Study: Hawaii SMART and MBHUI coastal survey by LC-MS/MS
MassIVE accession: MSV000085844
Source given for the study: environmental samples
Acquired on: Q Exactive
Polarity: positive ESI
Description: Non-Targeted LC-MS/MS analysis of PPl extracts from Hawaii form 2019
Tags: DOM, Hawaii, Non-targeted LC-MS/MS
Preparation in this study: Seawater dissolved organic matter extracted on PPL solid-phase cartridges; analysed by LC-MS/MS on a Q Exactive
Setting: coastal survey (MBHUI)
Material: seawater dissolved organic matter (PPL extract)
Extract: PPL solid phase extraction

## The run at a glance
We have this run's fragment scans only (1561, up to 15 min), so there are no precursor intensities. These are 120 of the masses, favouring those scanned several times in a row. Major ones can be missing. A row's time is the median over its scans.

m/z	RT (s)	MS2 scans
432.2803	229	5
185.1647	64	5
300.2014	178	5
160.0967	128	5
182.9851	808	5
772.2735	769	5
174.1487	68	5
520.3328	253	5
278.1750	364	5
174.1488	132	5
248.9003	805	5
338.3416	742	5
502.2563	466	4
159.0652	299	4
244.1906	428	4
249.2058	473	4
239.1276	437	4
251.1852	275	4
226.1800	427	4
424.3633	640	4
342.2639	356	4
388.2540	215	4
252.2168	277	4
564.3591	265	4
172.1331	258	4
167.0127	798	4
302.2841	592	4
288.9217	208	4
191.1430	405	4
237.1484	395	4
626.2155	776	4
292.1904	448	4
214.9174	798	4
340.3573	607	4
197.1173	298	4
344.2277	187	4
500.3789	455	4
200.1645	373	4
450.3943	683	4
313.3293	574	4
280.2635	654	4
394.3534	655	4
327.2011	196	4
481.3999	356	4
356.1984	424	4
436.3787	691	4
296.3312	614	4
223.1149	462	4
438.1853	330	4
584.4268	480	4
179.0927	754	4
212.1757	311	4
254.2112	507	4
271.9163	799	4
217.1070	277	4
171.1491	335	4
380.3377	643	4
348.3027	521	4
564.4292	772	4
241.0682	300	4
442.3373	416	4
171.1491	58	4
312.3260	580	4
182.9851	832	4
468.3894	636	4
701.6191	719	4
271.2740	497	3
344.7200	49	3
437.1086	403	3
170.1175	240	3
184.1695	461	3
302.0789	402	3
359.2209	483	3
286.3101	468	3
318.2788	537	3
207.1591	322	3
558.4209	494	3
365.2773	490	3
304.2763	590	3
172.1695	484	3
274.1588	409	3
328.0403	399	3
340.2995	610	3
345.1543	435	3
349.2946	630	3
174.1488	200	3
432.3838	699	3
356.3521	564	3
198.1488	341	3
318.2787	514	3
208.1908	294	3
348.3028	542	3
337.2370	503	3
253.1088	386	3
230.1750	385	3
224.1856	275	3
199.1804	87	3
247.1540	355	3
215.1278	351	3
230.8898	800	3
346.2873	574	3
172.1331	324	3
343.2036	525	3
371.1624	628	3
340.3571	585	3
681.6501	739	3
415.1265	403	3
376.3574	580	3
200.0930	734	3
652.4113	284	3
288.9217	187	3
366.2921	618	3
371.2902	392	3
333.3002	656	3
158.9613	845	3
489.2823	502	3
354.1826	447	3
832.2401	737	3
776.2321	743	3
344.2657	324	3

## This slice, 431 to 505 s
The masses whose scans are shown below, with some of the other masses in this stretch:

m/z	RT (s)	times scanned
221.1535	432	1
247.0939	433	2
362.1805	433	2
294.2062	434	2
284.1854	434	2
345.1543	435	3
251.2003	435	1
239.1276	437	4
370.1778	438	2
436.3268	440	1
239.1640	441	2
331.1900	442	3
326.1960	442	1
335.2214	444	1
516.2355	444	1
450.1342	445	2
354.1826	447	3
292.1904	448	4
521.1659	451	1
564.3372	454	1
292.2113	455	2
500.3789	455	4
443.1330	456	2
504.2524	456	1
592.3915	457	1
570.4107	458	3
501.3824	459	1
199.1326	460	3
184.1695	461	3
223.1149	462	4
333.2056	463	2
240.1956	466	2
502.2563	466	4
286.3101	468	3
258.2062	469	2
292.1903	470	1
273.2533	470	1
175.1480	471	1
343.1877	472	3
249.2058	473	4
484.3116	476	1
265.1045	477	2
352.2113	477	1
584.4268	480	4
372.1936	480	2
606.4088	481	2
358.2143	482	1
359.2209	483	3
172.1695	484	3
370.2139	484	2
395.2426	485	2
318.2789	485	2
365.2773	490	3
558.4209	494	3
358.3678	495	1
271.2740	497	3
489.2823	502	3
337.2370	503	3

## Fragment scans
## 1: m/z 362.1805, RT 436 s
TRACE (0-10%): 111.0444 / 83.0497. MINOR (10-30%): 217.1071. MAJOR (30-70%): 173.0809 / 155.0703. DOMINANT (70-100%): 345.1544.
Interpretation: Tentatively 1,4,11,14-tetraoxacycloicosane-5,10,15,20-tetrone, O=C1CCCCC(=O)OCCOC(=O)CCCCC(=O)OCCO1 (C16H24O8, [M+NH4]+). Estimated probability 0.54. Class: Carboxylic acids and derivatives.
Peak formulas, by exact mass: 83.0497 C5H7O+; 111.0444 C6H7O2+; 155.0703 C8H11O3+; 173.0809 C8H13O4+; 217.1071 C10H17O5+; 345.1544 C16H25O8+ (loss of NH3)
Possible structures for C16H24O8 [M+NH4]+ (probability): 1,4,11,14-tetraoxacycloicosane-5,10,15,20-tetrone, O=C1CCCCC(=O)OCCOC(=O)CCCCC(=O)OCCO1 54%; 1,6,11,16-tetraoxacycloicosane-2,5,12,15-tetrone, O=C1CCC(=O)OCCCCOC(=O)CCC(=O)OCCCCO1 3%; none of these 43%

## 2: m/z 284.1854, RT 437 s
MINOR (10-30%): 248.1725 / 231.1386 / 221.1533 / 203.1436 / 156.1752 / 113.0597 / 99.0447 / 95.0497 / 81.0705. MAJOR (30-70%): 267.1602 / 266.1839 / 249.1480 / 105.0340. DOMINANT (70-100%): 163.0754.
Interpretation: C15H26NO4+; most likely C15H22O4 as [M+NH4]+. No structure assigned. Estimated probability 0.93.
Peak formulas, by exact mass: 81.0705 C6H9+; 95.0497 C6H7O+; 99.0447 C5H7O2+; 105.0340 C7H5O+; 113.0597 C6H9O2+; 156.1752 C10H22N+; 203.1436 C14H19O+; 221.1533 C14H21O2+ (loss of CH5NO2); 231.1386 C15H19O2+ (loss of 2 H2O + NH3); 267.1602 C15H23O4+ (loss of NH3)

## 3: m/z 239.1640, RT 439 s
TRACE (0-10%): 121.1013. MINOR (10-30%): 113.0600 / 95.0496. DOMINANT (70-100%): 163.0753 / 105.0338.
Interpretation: C14H23O3+; most likely C14H22O3 as [M+H]+. No structure assigned. Estimated probability 0.85.
Peak formulas, by exact mass: 95.0496 C6H7O+; 105.0338 C7H5O+; 113.0600 C6H9O2+; 121.1013 C9H13+

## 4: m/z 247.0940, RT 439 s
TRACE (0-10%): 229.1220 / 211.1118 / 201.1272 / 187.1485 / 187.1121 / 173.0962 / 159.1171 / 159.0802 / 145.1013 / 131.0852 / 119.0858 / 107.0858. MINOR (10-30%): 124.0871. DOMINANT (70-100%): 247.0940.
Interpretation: C12H16NaO4+; most likely C12H16O4 as [M+Na]+. No structure assigned. Estimated probability 0.84.
Peak formulas, by exact mass: 107.0858 C8H11+; 119.0858 C9H11+; 131.0852 C10H11+; 145.1013 C11H13+; 159.0802 C11H11O+; 173.0962 C12H13O+; 247.0940 C12H16NaO4+ (precursor)

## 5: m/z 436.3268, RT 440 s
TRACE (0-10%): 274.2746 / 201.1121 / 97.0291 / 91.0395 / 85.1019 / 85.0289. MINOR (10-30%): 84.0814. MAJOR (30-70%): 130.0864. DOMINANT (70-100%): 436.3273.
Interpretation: Ranked ion formulas (unconfirmed): C22H46NO7+, score 0.81. Assuming C22H46NO7+: fragment formulas: 274.2746 C16H36NO2+, 201.1121 C10H17O4+, 97.0291 C5H5O2+, 91.0395 C3H7O3+, 85.1019 C6H13+, 85.0289 C4H5O2+.

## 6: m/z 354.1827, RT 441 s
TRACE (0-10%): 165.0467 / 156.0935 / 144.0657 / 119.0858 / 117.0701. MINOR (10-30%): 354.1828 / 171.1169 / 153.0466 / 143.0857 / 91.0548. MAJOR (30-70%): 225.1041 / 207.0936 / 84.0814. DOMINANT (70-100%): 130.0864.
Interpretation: Small ions: 171.1169 C13H15+, 144.0657 C6H10NO3+, 143.0857 C11H11+, 130.0864 C6H12NO2+, 119.0858 C9H11+, 117.0701 C9H9+, 91.0548 C7H7+, 84.0814 C5H10N+. Ranked ion formulas (unconfirmed): C18H29NO4P+, score 0.23.

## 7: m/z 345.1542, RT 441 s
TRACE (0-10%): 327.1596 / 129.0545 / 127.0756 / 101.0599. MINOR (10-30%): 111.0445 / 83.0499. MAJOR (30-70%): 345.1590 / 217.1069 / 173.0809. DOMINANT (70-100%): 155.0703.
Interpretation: Comes out with scan 1, and the two masses fit one molecule, C16H24O8, as [M+NH4]+ there and [M+H]+ here. Without that clue: The ion at 173.0809 would be the monomer if this is a proton-bound dimer. Small ions: 155.0703 C8H11O3+, 111.0445 C6H7O2+, 101.0599 C5H9O2+, 83.0499 C5H7O+.

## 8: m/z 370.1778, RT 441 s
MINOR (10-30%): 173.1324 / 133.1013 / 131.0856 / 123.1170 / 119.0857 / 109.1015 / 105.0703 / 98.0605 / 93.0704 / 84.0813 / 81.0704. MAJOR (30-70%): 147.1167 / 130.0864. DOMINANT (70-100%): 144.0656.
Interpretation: Ranked ion formulas (unconfirmed): C18H29NO5P+, score 0.57. Assuming C18H29NO5P+: assigned product ions: 173.1324 C13H17+, 147.1167 C11H15+, 133.1013 C10H13+, 131.0856 C10H11+, 130.0864 C6H12NO2+, 123.1170 C9H15+, 119.0857 C9H11+, 109.1015 C8H13+, 105.0703 C8H9+, 98.0605 C5H8NO+, 93.0704 C7H9+, 84.0813 C5H10N+, 81.0704 C6H9+.

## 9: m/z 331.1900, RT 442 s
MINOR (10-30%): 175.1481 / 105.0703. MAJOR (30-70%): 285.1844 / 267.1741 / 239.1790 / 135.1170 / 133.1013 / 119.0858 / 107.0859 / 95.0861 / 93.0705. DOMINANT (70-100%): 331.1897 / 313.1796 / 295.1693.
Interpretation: Ion formula C20H27O4+; adduct and structure open. Estimated probability 1.00.
Peak formulas, by exact mass: 93.0705 C7H9+; 95.0861 C7H11+; 105.0703 C8H9+; 107.0859 C8H11+; 119.0858 C9H11+; 133.1013 C10H13+; 135.1170 C10H15+; 175.1481 C13H19+; 295.1693 C20H23O2+ (loss of 2 H2O); 331.1897 C20H27O4+ (precursor)

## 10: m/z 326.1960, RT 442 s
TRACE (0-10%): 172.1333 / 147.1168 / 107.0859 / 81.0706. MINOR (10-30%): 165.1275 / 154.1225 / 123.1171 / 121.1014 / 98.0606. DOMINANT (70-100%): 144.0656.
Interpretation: Ion formula probably C17H28NO5+. Estimated probability 0.84.
Peak formulas, by exact mass: 81.0706 C6H9+; 98.0606 C5H8NO+; 107.0859 C8H11+; 121.1014 C9H13+; 123.1171 C9H15+; 144.0656 C6H10NO3+; 147.1168 C11H15+; 154.1225 C9H16NO+; 165.1275 C11H17O+; 172.1333 C9H18NO2+

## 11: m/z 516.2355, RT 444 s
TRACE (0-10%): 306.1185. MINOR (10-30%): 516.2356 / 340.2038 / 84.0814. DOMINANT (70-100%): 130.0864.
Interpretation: Losses from the precursor: C6H8O6 to 340.2038. Ranked ion formulas (unconfirmed): C24H39NO9P+, score 0.84. Top candidate: [M+H]+ of C24H38NO9P. Assuming C24H39NO9P+: fragment formulas: 340.2038 C18H31NO3P+, 130.0864 C6H12NO2+, 84.0814 C5H10N+.

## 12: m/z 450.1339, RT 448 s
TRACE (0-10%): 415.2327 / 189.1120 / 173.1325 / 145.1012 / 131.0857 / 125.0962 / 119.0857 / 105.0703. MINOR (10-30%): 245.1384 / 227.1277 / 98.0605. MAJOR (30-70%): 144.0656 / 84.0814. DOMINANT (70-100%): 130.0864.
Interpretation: Small ions: 173.1325 C13H17+, 145.1012 C11H13+, 144.0656 C6H10NO3+, 131.0857 C10H11+, 130.0864 C6H12NO2+, 125.0962 C8H13O+, 119.0857 C9H11+, 105.0703 C8H9+, 98.0605 C5H8NO+, 84.0814 C5H10N+. Ranked ion formulas (unconfirmed): C20H24N3O7S+, score 0.13.

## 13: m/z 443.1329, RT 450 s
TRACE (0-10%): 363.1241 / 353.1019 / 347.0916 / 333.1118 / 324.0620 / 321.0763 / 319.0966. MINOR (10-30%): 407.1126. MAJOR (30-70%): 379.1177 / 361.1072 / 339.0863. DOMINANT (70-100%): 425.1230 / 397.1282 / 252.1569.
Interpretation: C23H23O9+; most likely C23H22O9 as [M+H]+. No structure assigned. Estimated probability 0.96.
Peak formulas, by exact mass: 319.0966 C20H15O4+; 321.0763 C19H13O5+; 339.0863 C19H15O6+; 347.0916 C21H15O5+; 353.1019 C20H17O6+ (loss of C3H6O3); 361.1072 C22H17O5+; 363.1241 C22H19O5+ (loss of CH4O4); 379.1177 C22H19O6+ (loss of CH2O2 + H2O); 397.1282 C22H21O7+ (loss of CH2O2); 407.1126 C23H19O7+ (loss of 2 H2O); 425.1230 C23H21O8+ (loss of H2O)

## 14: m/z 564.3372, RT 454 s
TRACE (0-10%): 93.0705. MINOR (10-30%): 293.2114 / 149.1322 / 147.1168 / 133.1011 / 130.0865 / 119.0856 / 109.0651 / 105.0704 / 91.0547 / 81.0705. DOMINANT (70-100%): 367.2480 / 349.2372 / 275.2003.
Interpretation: C27H50NO11+; most likely C27H46O11 as [M+NH4]+. No structure assigned. Estimated probability 0.98.
Peak formulas, by exact mass: 81.0705 C6H9+; 91.0547 C7H7+; 93.0705 C7H9+; 105.0704 C8H9+; 109.0651 C7H9O+; 119.0856 C9H11+; 133.1011 C10H13+; 147.1168 C11H15+; 149.1322 C11H17+; 293.2114 C18H29O3+; 367.2480 C21H35O5+

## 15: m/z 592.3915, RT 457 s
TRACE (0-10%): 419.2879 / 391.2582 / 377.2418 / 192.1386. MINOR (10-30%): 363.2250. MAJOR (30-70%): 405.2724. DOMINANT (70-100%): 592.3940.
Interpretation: Ion formula probably C30H55N3NaO7+. This ion alone may not settle the call. Estimated probability 0.73.
Peak formulas, by exact mass: 192.1386 C12H18NO+; 377.2418 C19H34N2NaO4+; 391.2582 C20H36N2NaO4+; 405.2724 C21H38N2NaO4+; 419.2879 C22H40N2NaO4+; 592.3940 C30H55N3NaO7+ (precursor)

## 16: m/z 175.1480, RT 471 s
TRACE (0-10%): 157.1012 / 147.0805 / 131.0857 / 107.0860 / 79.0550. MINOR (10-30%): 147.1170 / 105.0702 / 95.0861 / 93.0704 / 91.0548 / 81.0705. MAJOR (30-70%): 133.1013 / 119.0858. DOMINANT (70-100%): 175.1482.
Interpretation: Ion formula C13H19+; adduct and structure open. Possibly formed in the source. Estimated probability 1.00.
Peak formulas, by exact mass: 79.0550 C6H7+ (loss of C7H12); 81.0705 C6H9+ (loss of C7H10); 91.0548 C7H7+ (loss of C6H12); 93.0704 C7H9+ (loss of C6H10); 95.0861 C7H11+ (loss of C6H8); 105.0702 C8H9+ (loss of C5H10); 107.0860 C8H11+ (loss of C5H8); 119.0858 C9H11+ (loss of C4H8); 131.0857 C10H11+ (loss of C3H8); 133.1013 C10H13+ (loss of C3H6); 147.1170 C11H15+ (loss of C2H4); 175.1482 C13H19+ (precursor)

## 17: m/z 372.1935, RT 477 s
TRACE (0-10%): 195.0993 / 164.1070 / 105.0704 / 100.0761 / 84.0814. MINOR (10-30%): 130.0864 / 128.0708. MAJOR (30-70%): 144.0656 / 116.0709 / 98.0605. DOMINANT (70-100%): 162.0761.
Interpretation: Small ions: 164.1070 C10H14NO+, 144.0656 C6H10NO3+, 130.0864 C6H12NO2+, 128.0708 C6H10NO2+, 116.0709 C5H10NO2+, 105.0704 C8H9+, 98.0605 C5H8NO+, 84.0814 C5H10N+. Ranked ion formulas (unconfirmed): C18H31NO5P+, score 0.16.

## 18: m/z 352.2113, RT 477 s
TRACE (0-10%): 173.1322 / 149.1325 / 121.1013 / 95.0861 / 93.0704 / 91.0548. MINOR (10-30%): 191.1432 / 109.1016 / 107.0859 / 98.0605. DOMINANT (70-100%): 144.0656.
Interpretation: C19H30NO5+; most likely C19H29NO5 as [M+H]+. No structure assigned. Estimated probability 0.71.
Peak formulas, by exact mass: 91.0548 C7H7+; 93.0704 C7H9+; 95.0861 C7H11+; 98.0605 C5H8NO+; 107.0859 C8H11+; 109.1016 C8H13+; 121.1013 C9H13+; 144.0656 C6H10NO3+; 149.1325 C11H17+; 173.1322 C13H17+; 191.1432 C13H19O+

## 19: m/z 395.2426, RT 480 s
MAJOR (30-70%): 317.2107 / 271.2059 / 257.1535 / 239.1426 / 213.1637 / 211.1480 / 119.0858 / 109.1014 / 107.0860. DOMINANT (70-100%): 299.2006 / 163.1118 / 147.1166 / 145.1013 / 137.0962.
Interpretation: C22H35O6+; most likely C22H34O6 as [M+H]+. No structure assigned. Estimated probability 0.92.
Peak formulas, by exact mass: 107.0860 C8H11+; 109.1014 C8H13+; 119.0858 C9H11+; 137.0962 C9H13O+; 145.1013 C11H13+; 147.1166 C11H15+; 163.1118 C11H15O+; 211.1480 C16H19+; 213.1637 C16H21+; 271.2059 C19H27O+; 299.2006 C20H27O2+

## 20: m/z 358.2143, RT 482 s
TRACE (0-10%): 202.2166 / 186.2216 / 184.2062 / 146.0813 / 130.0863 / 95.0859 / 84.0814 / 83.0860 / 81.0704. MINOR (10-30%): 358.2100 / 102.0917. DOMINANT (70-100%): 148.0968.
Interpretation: Small ions: 148.0968 C6H14NO3+, 146.0813 C6H12NO3+, 130.0863 C6H12NO2+, 102.0917 C5H12NO+, 95.0859 C7H11+, 84.0814 C5H10N+, 81.0704 C6H9+. Ranked ion formulas (unconfirmed): C18H33NO4P+, score 0.17.

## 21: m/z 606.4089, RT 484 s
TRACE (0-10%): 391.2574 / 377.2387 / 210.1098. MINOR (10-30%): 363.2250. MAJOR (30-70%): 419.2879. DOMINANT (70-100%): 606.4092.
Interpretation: Ion formula probably C31H57N3NaO7+. Estimated probability 0.74.
Peak formulas, by exact mass: 391.2574 C20H36N2NaO4+; 419.2879 C22H40N2NaO4+; 606.4092 C31H57N3NaO7+ (precursor)

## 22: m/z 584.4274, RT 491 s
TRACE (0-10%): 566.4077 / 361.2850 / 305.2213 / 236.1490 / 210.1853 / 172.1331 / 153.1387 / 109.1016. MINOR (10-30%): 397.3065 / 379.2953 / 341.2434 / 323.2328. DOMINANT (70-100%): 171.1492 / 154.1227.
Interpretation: Ion formula probably C31H58N3O7+. Estimated probability 0.62.
Peak formulas, by exact mass: 109.1016 C8H13+; 153.1387 C9H17N2+; 154.1227 C9H16NO+; 171.1492 C9H19N2O+; 172.1331 C9H18NO2+; 210.1853 C13H24NO+; 236.1490 C10H22NO5+; 323.2328 C18H31N2O3+; 341.2434 C18H33N2O4+; 361.2850 C22H37N2O2+; 397.3065 C22H41N2O4+

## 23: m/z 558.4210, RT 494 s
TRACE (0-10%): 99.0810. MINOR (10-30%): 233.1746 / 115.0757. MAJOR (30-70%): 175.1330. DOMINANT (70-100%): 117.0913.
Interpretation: Tentatively PPG (9), CC(O)COC(C)COC(C)COC(C)COC(C)COC(C)COC(C)COC(C)COC(C)CO (C27H56O10, [M+NH4]+). Estimated probability 0.67. Class: Organooxygen compounds.
Peak formulas, by exact mass: 99.0810 C6H11O+; 115.0757 C6H11O2+; 117.0913 C6H13O2+; 175.1330 C9H19O3+; 233.1746 C12H25O4+
Possible structures for C27H56O10 [M+NH4]+ (probability): PPG (9), CC(O)COC(C)COC(C)COC(C)COC(C)COC(C)COC(C)COC(C)COC(C)CO 67%; none of these 33%

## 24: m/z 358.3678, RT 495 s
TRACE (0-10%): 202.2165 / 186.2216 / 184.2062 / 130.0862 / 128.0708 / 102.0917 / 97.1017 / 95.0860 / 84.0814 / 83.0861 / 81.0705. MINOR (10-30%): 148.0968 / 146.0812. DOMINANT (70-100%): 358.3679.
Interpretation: Ion formula probably C22H48NO2+. The call may need more than this one scan.

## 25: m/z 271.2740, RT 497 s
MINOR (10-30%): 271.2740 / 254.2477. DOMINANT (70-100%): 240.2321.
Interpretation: [M+H]+ of C16H34N2O; a weak lead is N-[3-(methylamino)propyl]dodecanamide, CCCCCCCCCCCC(=O)NCCCNC or something close to it. Estimated probability 0.67.
Peak formulas, by exact mass: 240.2321 C15H30NO+ (loss of CH5N); 254.2477 C16H32NO+ (loss of NH3); 271.2740 C16H35N2O+ (precursor)

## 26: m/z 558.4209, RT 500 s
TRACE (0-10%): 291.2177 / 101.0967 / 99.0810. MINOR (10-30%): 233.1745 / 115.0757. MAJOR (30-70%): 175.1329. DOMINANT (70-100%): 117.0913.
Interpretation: Tentatively PPG (9), CC(O)COC(C)COC(C)COC(C)COC(C)COC(C)COC(C)COC(C)COC(C)CO (C27H56O10, [M+NH4]+). Estimated probability 0.67. Class: Organooxygen compounds.
Peak formulas, by exact mass: 99.0810 C6H11O+; 101.0967 C6H13O+; 115.0757 C6H11O2+; 117.0913 C6H13O2+; 175.1329 C9H19O3+; 233.1745 C12H25O4+; 291.2177 C15H31O5+
Possible structures for C27H56O10 [M+NH4]+ (probability): PPG (9), CC(O)COC(C)COC(C)COC(C)COC(C)COC(C)COC(C)COC(C)COC(C)CO 67%; none of these 33%

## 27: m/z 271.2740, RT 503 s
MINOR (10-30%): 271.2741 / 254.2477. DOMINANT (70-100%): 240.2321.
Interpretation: [M+H]+ of C16H34N2O; a weak lead is N-[3-(methylamino)propyl]dodecanamide, CCCCCCCCCCCC(=O)NCCCNC or something close to it. Estimated probability 0.67.
Peak formulas, by exact mass: 240.2321 C15H30NO+ (loss of CH5N); 254.2477 C16H32NO+ (loss of NH3); 271.2741 C16H35N2O+ (precursor)

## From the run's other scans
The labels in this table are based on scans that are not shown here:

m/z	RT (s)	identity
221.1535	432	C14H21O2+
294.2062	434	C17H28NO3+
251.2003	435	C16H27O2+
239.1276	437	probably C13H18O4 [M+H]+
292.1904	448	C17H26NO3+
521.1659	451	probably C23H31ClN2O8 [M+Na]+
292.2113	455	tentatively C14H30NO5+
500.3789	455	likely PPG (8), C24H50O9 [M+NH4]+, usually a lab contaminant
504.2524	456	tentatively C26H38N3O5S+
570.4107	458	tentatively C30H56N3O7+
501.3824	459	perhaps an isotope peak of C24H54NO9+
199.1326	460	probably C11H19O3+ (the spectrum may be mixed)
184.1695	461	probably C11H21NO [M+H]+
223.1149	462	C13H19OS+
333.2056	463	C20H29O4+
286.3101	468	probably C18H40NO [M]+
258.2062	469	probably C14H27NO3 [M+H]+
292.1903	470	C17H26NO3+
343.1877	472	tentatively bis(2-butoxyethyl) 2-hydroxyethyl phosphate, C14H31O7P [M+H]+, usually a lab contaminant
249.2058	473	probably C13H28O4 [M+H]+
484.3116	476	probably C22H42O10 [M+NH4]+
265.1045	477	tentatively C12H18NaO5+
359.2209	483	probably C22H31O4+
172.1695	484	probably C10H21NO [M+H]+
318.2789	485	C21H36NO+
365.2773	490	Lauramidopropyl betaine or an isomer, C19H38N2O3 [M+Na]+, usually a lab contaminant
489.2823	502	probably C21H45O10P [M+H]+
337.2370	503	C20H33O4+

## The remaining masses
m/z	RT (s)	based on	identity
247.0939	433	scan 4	probably C12H16O4 [M+Na]+
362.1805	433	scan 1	tentatively 1,4,11,14-tetraoxacycloicosane-5,10,15,20-tetrone, C16H24O8 [M+NH4]+, usually a lab contaminant
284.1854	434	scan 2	probably C15H22O4 [M+NH4]+
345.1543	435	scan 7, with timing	probably [M+H]+ of the molecule that gives 362.1805 (C16H24O8), usually a lab contaminant
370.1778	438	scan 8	unknown
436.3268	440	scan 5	unknown
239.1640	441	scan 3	probably C14H22O3 [M+H]+
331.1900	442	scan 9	C20H27O4+
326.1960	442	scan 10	tentatively C17H28NO5+
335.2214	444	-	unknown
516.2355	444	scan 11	unknown
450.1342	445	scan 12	unknown
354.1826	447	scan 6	unknown
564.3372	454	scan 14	probably C27H46O11 [M+NH4]+
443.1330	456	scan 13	probably C23H22O9 [M+H]+
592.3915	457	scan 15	tentatively C30H55N3NaO7+
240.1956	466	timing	probably [M+H-H2O]+ of the molecule that gives 258.2062 (C14H27NO3)
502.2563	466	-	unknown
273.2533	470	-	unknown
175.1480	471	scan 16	C13H19+
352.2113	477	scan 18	probably C19H29NO5 [M+H]+
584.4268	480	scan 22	tentatively C31H58N3O7+
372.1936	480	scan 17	unknown
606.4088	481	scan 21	tentatively C31H57N3NaO7+
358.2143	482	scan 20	unknown
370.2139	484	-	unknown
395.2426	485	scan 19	probably C22H34O6 [M+H]+
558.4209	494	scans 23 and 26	tentatively PPG (9), C27H56O10 [M+NH4]+, usually a lab contaminant
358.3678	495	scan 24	tentatively C22H48NO2+
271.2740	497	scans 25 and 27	tentatively N-[3-(methylamino)propyl]dodecanamide or an isomer, C16H34N2O [M+H]+, usually a lab contaminant

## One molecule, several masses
- At 433 s, 2 masses probably come from one molecule, tentatively 1,4,11,14-tetraoxacycloicosane-5,10,15,20-tetrone (C16H24O8), usually a lab contaminant: 362.1805 [M+NH4]+ and 345.1543 [M+H]+.
- At 469 s, 2 masses probably come from one molecule, C14H27NO3: 258.2062 [M+H]+ and 240.1956 [M+H-H2O]+.